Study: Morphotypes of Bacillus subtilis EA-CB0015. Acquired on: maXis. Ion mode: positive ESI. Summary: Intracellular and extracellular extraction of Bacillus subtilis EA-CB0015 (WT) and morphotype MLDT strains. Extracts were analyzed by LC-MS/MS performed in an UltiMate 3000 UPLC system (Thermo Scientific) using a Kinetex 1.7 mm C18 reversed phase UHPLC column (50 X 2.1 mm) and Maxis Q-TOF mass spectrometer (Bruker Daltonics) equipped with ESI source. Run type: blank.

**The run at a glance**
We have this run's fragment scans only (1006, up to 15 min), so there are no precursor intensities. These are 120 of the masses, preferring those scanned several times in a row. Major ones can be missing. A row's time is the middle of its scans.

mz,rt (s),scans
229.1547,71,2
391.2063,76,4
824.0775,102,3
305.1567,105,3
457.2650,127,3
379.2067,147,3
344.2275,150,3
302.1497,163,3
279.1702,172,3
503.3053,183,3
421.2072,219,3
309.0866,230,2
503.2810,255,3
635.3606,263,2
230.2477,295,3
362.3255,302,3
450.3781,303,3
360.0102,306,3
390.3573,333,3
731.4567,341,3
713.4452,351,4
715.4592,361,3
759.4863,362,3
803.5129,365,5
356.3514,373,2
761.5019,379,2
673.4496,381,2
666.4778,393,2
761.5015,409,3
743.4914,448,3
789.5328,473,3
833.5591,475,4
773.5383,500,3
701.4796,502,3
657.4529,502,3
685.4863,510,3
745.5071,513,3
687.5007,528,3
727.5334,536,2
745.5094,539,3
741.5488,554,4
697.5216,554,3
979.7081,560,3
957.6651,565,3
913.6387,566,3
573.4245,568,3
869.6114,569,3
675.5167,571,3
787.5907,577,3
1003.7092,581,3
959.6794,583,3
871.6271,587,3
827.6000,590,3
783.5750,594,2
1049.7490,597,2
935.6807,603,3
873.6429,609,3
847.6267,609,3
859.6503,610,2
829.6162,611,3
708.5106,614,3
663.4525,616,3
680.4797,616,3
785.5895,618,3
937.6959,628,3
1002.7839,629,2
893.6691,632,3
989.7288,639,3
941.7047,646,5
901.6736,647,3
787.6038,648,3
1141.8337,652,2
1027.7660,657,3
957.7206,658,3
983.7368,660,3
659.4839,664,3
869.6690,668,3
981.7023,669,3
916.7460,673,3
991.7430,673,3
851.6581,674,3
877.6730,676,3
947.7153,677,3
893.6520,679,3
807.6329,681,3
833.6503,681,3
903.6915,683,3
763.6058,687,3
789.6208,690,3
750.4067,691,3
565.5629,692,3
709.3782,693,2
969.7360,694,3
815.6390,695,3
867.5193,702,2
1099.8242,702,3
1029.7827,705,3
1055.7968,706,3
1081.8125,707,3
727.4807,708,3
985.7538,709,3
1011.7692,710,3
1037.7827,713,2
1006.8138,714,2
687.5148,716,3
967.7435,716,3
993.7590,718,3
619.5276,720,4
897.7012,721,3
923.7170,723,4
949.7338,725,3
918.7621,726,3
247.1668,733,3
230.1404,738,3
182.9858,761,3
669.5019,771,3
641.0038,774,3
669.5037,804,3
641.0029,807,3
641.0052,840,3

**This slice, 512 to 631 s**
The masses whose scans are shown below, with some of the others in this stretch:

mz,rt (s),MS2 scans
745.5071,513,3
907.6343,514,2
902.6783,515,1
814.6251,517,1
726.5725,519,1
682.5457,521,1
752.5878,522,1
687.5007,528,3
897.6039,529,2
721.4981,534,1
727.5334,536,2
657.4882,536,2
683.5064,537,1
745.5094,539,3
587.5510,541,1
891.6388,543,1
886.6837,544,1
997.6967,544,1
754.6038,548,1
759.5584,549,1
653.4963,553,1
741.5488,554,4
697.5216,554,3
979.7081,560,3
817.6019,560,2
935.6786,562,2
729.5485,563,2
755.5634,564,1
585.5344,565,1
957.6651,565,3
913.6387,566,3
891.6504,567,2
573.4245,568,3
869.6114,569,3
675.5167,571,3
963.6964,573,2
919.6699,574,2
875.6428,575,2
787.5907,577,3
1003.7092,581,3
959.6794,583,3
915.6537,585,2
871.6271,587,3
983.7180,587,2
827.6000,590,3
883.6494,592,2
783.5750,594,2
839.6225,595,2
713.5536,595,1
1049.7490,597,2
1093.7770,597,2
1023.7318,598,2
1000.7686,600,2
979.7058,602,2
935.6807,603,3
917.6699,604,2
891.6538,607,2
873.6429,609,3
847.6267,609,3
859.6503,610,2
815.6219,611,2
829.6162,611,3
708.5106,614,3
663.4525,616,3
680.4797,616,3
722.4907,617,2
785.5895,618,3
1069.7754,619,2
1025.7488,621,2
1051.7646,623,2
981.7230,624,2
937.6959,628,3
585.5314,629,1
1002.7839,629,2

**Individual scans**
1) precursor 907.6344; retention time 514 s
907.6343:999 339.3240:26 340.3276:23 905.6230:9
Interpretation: Ion formula probably C46H92NaO15+. This ion alone may not settle the call.

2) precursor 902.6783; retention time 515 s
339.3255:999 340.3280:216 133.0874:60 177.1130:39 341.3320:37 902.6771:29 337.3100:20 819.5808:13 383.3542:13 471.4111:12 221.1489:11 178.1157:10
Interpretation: Tentatively CCCCCCCCCCCCCCCCCCCC(=O)OCCOCCOCCOCCOCCOCCOCCOCCOCCOCCOCCOCCOCCO or a related isomer (C46H92O15, [M+NH4]+). Confidence 0.66.
Peaks: 133.0874 C6H13O3+; 339.3255 C22H43O2+; 902.6771 C46H96NO15+ precursor

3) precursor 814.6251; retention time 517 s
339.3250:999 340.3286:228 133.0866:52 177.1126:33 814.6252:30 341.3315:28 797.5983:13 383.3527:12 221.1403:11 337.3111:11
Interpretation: C42H88NO13+; most likely C42H84O13 as [M+NH4]+. No structure assigned. Confidence 0.83.
Ranked candidates for C42H84O13 [M+NH4]+: CCCCCCCCCCCCCCCCCCCC(=O)OCCOCCOCCOCCOCCOCCOCCOCCOCCOCCOCCO (in silico) 19%; something else 81%
Peaks: 133.0866 C6H13O3+; 339.3250 C22H43O2+; 814.6252 C42H88NO13+ precursor

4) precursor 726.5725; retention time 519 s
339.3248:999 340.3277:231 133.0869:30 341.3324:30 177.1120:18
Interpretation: C38H80NO11+; most likely C38H76O11 as [M+NH4]+. No structure assigned. Confidence 0.76.
Ranked candidates for C38H76O11 [M+NH4]+: CCCCCCCCC=CCCCCCCCCOCCOCCOCCOCCOCCOCCOCCOCCOCCOCCO 23%; CCCCCCCCCCCCCCCCCCCC(=O)OCCOCCOCCOCCOCCOCCOCCOCCOCCO (in silico) 11%; something else 66%
Peaks: 339.3248 C22H43O2+

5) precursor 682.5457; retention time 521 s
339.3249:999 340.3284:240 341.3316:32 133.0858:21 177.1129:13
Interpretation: C36H76NO10+; most likely C36H72O10 as [M+NH4]+. No structure assigned. Confidence 0.96.
Ranked candidates for C36H72O10 [M+NH4]+: CCCCCCCCCCCCCCCCCCCC(=O)OCCOCCOCCOCCOCCOCCOCCOCCO (in silico) 20%; CCCCCCCCC=CCCCCCCCCOCCOCCOCCOCCOCCOCCOCCOCCOCCO 4%; something else 76%
Peaks: 339.3249 C22H43O2+

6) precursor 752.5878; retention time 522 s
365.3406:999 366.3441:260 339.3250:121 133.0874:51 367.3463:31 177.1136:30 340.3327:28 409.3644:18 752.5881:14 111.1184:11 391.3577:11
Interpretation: Ranked ion formulas (unconfirmed): C42H84NNaO6P+ 0.12. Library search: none.

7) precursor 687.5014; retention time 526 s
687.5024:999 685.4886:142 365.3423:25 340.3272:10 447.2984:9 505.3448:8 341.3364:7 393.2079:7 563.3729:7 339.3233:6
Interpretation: C36H72NaO10+; most likely C36H72O10 as [M+Na]+. No structure assigned.

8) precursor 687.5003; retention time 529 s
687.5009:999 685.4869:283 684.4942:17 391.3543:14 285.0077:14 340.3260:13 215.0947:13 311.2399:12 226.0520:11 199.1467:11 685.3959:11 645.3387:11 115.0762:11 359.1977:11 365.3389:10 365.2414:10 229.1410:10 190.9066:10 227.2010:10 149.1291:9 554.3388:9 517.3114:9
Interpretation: Ion formula probably C36H72NaO10+. A better scan would help confirm this.

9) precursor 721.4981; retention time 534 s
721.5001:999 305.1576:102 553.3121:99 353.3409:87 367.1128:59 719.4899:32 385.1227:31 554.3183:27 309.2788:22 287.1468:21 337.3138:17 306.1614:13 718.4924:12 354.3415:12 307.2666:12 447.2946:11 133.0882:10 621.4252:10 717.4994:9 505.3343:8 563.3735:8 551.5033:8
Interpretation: Ranked ion formulas (unconfirmed): C40H69N2O9+ 0.20. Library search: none.

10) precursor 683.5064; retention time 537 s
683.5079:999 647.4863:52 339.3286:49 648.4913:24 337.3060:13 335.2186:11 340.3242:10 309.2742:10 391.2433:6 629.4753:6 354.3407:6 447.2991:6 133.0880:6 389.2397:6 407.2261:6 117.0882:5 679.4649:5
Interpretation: Mass differences fit 2 H2O to 647.4863, 3 H2O to 629.4753. No confident formula. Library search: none.

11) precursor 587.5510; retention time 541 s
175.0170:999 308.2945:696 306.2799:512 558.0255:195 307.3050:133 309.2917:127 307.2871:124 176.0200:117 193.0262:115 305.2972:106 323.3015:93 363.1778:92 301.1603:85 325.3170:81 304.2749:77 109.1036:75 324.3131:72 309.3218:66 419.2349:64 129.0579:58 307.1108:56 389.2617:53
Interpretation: Ion formula probably C38H71N2O2+. Confidence 0.60.
Ranked candidates for C38H70N2O2 [M+H]+: CCCCCC=CCC=CCCCCCCCC(=O)NCCNC(=O)CCCCCCCC=CCCCCCCCC 19%; something else 81%
Peaks: 305.2972 C20H37N2+; 306.2799 C20H36NO+; 308.2945 C20H38NO+; 309.2917 C19H37N2O+

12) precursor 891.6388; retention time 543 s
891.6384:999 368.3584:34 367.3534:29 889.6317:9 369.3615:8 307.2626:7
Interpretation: Ion formula probably C46H92NaO14+. This ion alone may not settle the call.

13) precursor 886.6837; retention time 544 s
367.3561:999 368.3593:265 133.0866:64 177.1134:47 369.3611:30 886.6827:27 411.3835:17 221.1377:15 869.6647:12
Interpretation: C46H96NO14+; most likely C46H92O14 as [M+NH4]+. No structure assigned. Confidence 0.87.
Ranked candidates for C46H92O14 [M+NH4]+: CCCCCCCCCCCCCCCCCCCCCC(=O)OCCOCCOCCOCCOCCOCCOCCOCCOCCOCCOCCOCCO (in silico) 19%; something else 81%
Peaks: 133.0866 C6H13O3+; 177.1134 C8H17O4+; 367.3561 C24H47O2+; 886.6827 C46H96NO14+ precursor

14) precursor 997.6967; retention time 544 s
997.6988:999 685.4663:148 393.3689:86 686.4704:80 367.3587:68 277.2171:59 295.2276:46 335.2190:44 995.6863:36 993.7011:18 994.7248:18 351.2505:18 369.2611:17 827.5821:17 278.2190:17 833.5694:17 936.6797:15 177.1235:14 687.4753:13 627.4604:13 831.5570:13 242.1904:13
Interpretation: No confident formula. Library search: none.

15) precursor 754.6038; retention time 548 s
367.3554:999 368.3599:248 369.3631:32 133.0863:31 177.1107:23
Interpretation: C40H84NO11+; most likely C40H80O11 as [M+NH4]+. No structure assigned. Confidence 0.96.
Ranked candidates for C40H80O11 [M+NH4]+: CCCCCCCCCCCCCCCCCCCCCC(=O)OCCOCCOCCOCCOCCOCCOCCOCCOCCO (in silico) 20%; something else 80%
Peaks: 367.3554 C24H47O2+

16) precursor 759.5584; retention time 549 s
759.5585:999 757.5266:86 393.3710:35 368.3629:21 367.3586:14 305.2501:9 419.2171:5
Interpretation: Appears at about the same time as scan 15, and the two masses fit one molecule, C40H80O11, as [M+NH4]+ there and [M+Na]+ here. That would make the ion C40H80NaO11+.

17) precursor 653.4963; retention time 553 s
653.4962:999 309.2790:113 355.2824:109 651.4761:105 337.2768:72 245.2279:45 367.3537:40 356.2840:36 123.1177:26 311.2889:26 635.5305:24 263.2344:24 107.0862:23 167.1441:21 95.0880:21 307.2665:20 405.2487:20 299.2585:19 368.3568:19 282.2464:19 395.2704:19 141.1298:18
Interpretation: By mass alone: 123.1177 C9H15+, 107.0862 C8H11+. No confident formula. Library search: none.

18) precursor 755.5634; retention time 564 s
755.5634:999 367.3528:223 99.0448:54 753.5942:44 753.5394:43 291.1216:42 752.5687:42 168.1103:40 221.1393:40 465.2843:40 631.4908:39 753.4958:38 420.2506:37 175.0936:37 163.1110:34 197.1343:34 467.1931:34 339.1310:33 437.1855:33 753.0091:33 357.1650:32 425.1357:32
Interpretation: Ion formula probably C39H81NO10P+. What was isolated is the M+1 isotope of that ion. Confidence 0.51.

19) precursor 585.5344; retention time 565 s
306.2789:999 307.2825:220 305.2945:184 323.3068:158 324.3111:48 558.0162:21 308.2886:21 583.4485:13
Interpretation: C38H69N2O2+; most likely C38H68N2O2 as [M+H]+. No structure assigned. Confidence 0.75.
Ranked candidates for C38H68N2O2 [M+H]+: CCCCCC=CCC=CCCCCCCCC(=O)NCCNC(=O)CCCCCCCC=CCC=CCCCCC 30%; something else 70%
Peaks: 305.2945 C20H37N2+; 306.2789 C20H36NO+; 323.3068 C20H39N2O+

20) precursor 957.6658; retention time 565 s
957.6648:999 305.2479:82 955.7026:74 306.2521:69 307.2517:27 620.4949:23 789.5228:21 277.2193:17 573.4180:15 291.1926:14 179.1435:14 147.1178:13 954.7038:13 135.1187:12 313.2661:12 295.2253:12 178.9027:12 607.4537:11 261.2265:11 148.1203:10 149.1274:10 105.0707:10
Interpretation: By mass alone: 147.1178 C11H15+, 105.0707 C8H9+. No confident formula. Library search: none.

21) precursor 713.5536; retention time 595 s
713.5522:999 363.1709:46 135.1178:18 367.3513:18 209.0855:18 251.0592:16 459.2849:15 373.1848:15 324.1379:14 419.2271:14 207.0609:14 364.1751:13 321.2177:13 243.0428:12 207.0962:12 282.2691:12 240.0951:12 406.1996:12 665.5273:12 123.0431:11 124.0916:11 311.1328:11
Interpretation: By mass alone: 135.1178 C10H15+. No confident formula. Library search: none.

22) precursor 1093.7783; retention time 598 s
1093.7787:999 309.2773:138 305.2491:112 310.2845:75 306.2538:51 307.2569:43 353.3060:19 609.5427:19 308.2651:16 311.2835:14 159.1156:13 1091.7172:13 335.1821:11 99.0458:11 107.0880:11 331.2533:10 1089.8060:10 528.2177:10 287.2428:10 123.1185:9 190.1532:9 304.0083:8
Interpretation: By mass alone: 123.1185 C9H15+, 99.0458 C5H7O2+. No confident formula. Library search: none.

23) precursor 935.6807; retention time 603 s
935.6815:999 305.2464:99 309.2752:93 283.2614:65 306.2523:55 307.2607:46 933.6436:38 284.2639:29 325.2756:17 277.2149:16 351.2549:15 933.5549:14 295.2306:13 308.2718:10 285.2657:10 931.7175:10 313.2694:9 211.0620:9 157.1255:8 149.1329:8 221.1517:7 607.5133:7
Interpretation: By mass alone: 149.1329 C11H17+. No confident formula. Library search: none.

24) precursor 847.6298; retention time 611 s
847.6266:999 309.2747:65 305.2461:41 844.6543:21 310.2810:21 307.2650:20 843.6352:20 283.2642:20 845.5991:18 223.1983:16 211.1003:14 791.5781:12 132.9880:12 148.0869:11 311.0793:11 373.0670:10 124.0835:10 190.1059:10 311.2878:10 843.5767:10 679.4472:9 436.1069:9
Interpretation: No confident formula. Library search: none.

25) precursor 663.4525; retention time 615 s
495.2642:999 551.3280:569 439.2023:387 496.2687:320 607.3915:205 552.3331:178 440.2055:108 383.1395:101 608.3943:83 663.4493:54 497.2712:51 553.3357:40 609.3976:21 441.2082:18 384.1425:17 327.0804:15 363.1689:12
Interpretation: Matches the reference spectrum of Tris(2,4-di-tert-butylphenyl)phosphate. Formula C42H63O4P, ion [M+H]+, structure CC(C)(C)c1ccc(OP(=O)(Oc2ccc(C(C)(C)C)cc2C(C)(C)C)Oc2ccc(C(C)(C)C)cc2C(C)(C)C)c(C(C)(C)C)c1.
Peaks: 383.1395 C22H24O4P+; 439.2023 C26H32O4P+; 495.2642 C30H40O4P+; 551.3280 C34H48O4P+; 607.3915 C38H56O4P+ (loss of C4H8); 663.4493 C42H64O4P+ precursor

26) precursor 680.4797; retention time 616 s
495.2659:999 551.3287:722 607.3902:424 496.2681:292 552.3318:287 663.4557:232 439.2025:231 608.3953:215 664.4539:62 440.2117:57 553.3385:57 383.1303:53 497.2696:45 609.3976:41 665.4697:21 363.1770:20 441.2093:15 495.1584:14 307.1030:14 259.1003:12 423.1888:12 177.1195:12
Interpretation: Elutes with scan 25, and the two masses fit one molecule, C42H63O4P, as [M+H]+ there and [M+NH4]+ here. Likely Tris(2,4-di-tert-butylphenyl)phosphate, CC(C)(C)c1ccc(OP(=O)(Oc2ccc(C(C)(C)C)cc2C(C)(C)C)Oc2ccc(C(C)(C)C)cc2C(C)(C)C)c(C(C)(C)C)c1 (C42H63O4P, [M+NH4]+). Confidence 0.80.
Ranked candidates for C42H63O4P [M+NH4]+: Tris(2,4-di-tert-butylphenyl)phosphate, CC(C)(C)c1ccc(OP(=O)(Oc2ccc(C(C)(C)C)cc2C(C)(C)C)Oc2ccc(C(C)(C)C)cc2C(C)(C)C)c(C(C)(C)C)c1 80%; something else 20%
Peaks: 439.2025 C26H32O4P+; 495.2659 C30H40O4P+; 551.3287 C34H48O4P+; 607.3902 C38H56O4P+ (loss of C4H11N); 663.4557 C42H64O4P+ (loss of NH3); 664.4539 C41H63NO4P+ (loss of CH4)

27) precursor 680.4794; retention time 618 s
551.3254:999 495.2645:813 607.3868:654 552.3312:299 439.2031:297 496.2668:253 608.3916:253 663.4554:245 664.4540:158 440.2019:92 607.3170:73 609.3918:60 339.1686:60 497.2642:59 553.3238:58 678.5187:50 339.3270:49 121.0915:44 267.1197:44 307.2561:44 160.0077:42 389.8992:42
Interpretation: Appears at about the same time as scan 25, and the two masses fit one molecule, C42H63O4P, as [M+H]+ there and [M+NH4]+ here. So this ion is probably C42H67NO4P+.
Peaks: 267.1197 C21H15+; 439.2031 C26H32O4P+; 440.2019 C25H31NO4P+; 495.2645 C30H40O4P+; 551.3254 C34H48O4P+; 663.4554 C42H64O4P+ (loss of NH3); 664.4540 C41H63NO4P+ (loss of CH4)

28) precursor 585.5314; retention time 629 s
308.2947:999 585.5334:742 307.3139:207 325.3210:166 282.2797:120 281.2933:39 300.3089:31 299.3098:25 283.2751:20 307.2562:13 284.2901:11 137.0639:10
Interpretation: Ranked ion formulas (unconfirmed): C38H69N2O2+ 0.30. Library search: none.

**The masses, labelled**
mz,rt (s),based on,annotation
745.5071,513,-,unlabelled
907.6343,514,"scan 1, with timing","probably [M+Na]+ of the molecule that gives 902.6783 (C46H92O15), usually a lab contaminant"
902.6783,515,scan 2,"tentatively CCCCCCCCCCCCCCCCCCCC(=O)OCCOCCOCCOCCOCCOCCOCCOCCOCCOCCOCCOCCOCCO or an isomer, C46H92O15 [M+NH4]+, usually a lab contaminant"
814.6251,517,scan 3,probably C42H84O13 [M+NH4]+
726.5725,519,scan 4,probably C38H76O11 [M+NH4]+
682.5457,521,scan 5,probably C36H72O10 [M+NH4]+
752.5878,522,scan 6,unlabelled
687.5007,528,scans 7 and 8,probably C36H72O10 [M+Na]+
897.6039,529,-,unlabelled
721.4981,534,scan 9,unlabelled
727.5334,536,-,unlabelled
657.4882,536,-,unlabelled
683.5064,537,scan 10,unlabelled
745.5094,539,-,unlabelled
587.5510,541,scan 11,tentatively C38H71N2O2+
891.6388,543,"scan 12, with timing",probably [M+Na]+ of the molecule that gives 886.6837 (C46H92O14)
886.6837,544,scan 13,probably C46H92O14 [M+NH4]+
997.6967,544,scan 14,unlabelled
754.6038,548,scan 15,probably C40H80O11 [M+NH4]+
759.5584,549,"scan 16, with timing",probably [M+Na]+ of the molecule that gives 754.6038 (C40H80O11)
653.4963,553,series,"probably an ethoxylated polymer, in a series with steps of C2H4O"
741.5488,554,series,"probably an ethoxylated polymer, in a series with steps of C2H4O"
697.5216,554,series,"probably an ethoxylated polymer, in a series with steps of C2H4O"
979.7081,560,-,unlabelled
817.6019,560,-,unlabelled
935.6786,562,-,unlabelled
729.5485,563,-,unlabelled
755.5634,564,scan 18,perhaps an isotope peak of C39H81NO10P+
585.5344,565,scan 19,probably C38H68N2O2 [M+H]+
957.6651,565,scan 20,unlabelled
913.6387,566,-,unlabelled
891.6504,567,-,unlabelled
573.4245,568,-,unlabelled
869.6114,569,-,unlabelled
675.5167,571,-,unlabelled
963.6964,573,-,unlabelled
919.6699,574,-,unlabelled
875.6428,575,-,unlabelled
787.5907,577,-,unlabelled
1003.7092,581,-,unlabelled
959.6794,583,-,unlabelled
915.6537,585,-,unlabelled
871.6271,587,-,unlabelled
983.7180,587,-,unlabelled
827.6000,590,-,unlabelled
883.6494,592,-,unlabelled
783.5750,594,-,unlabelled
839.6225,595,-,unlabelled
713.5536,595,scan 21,unlabelled
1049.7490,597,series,"probably an ethoxylated polymer, in a series with steps of C2H4O"
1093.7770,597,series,"probably an ethoxylated polymer, in a series with steps of C2H4O"
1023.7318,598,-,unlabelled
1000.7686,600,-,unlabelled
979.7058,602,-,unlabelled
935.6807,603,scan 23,unlabelled
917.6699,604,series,"probably an ethoxylated polymer, in a series with steps of C2H4O"
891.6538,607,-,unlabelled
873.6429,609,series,"probably an ethoxylated polymer, in a series with steps of C2H4O"
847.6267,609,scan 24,unlabelled
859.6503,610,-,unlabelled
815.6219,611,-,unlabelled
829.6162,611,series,"probably an ethoxylated polymer, in a series with steps of C2H4O"
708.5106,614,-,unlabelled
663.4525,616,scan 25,"putatively Tris(2,4-di-tert-butylphenyl)phosphate, C42H63O4P [M+H]+, usually a lab contaminant"
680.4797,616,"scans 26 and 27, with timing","probably [M+NH4]+ of the molecule that gives 663.4525 (putatively Tris(2,4-di-tert-butylphenyl)phosphate), usually a lab contaminant"
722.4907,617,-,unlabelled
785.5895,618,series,"probably an ethoxylated polymer, in a series with steps of C2H4O"
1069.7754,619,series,"probably an ethoxylated polymer, in a series with steps of C2H4O"
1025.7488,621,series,"probably an ethoxylated polymer, in a series with steps of C2H4O"
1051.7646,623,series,"probably an ethoxylated polymer, in a series with steps of C2H4O"
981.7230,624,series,"probably an ethoxylated polymer, in a series with steps of C2H4O"
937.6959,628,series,"probably an ethoxylated polymer, in a series with steps of C2H4O"
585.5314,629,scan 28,unlabelled
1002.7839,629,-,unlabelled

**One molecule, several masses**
- At 515 s, 2 masses probably come from one molecule, tentatively CCCCCCCCCCCCCCCCCCCC(=O)OCCOCCOCCOCCOCCOCCOCCOCCOCCOCCOCCOCCOCCO or an isomer (C46H92O15), usually a lab contaminant: 902.6783 [M+NH4]+ and 907.6343 [M+Na]+.
- At 544 s, 2 masses probably come from one molecule, C46H92O14: 886.6837 [M+NH4]+ and 891.6388 [M+Na]+.
- At 548 s, 2 masses probably come from one molecule, C40H80O11: 754.6038 [M+NH4]+ and 759.5584 [M+Na]+.
- At 616 s, 2 masses probably come from one molecule, putatively Tris(2,4-di-tert-butylphenyl)phosphate (C42H63O4P), usually a lab contaminant: 663.4525 [M+H]+ and 680.4797 [M+NH4]+.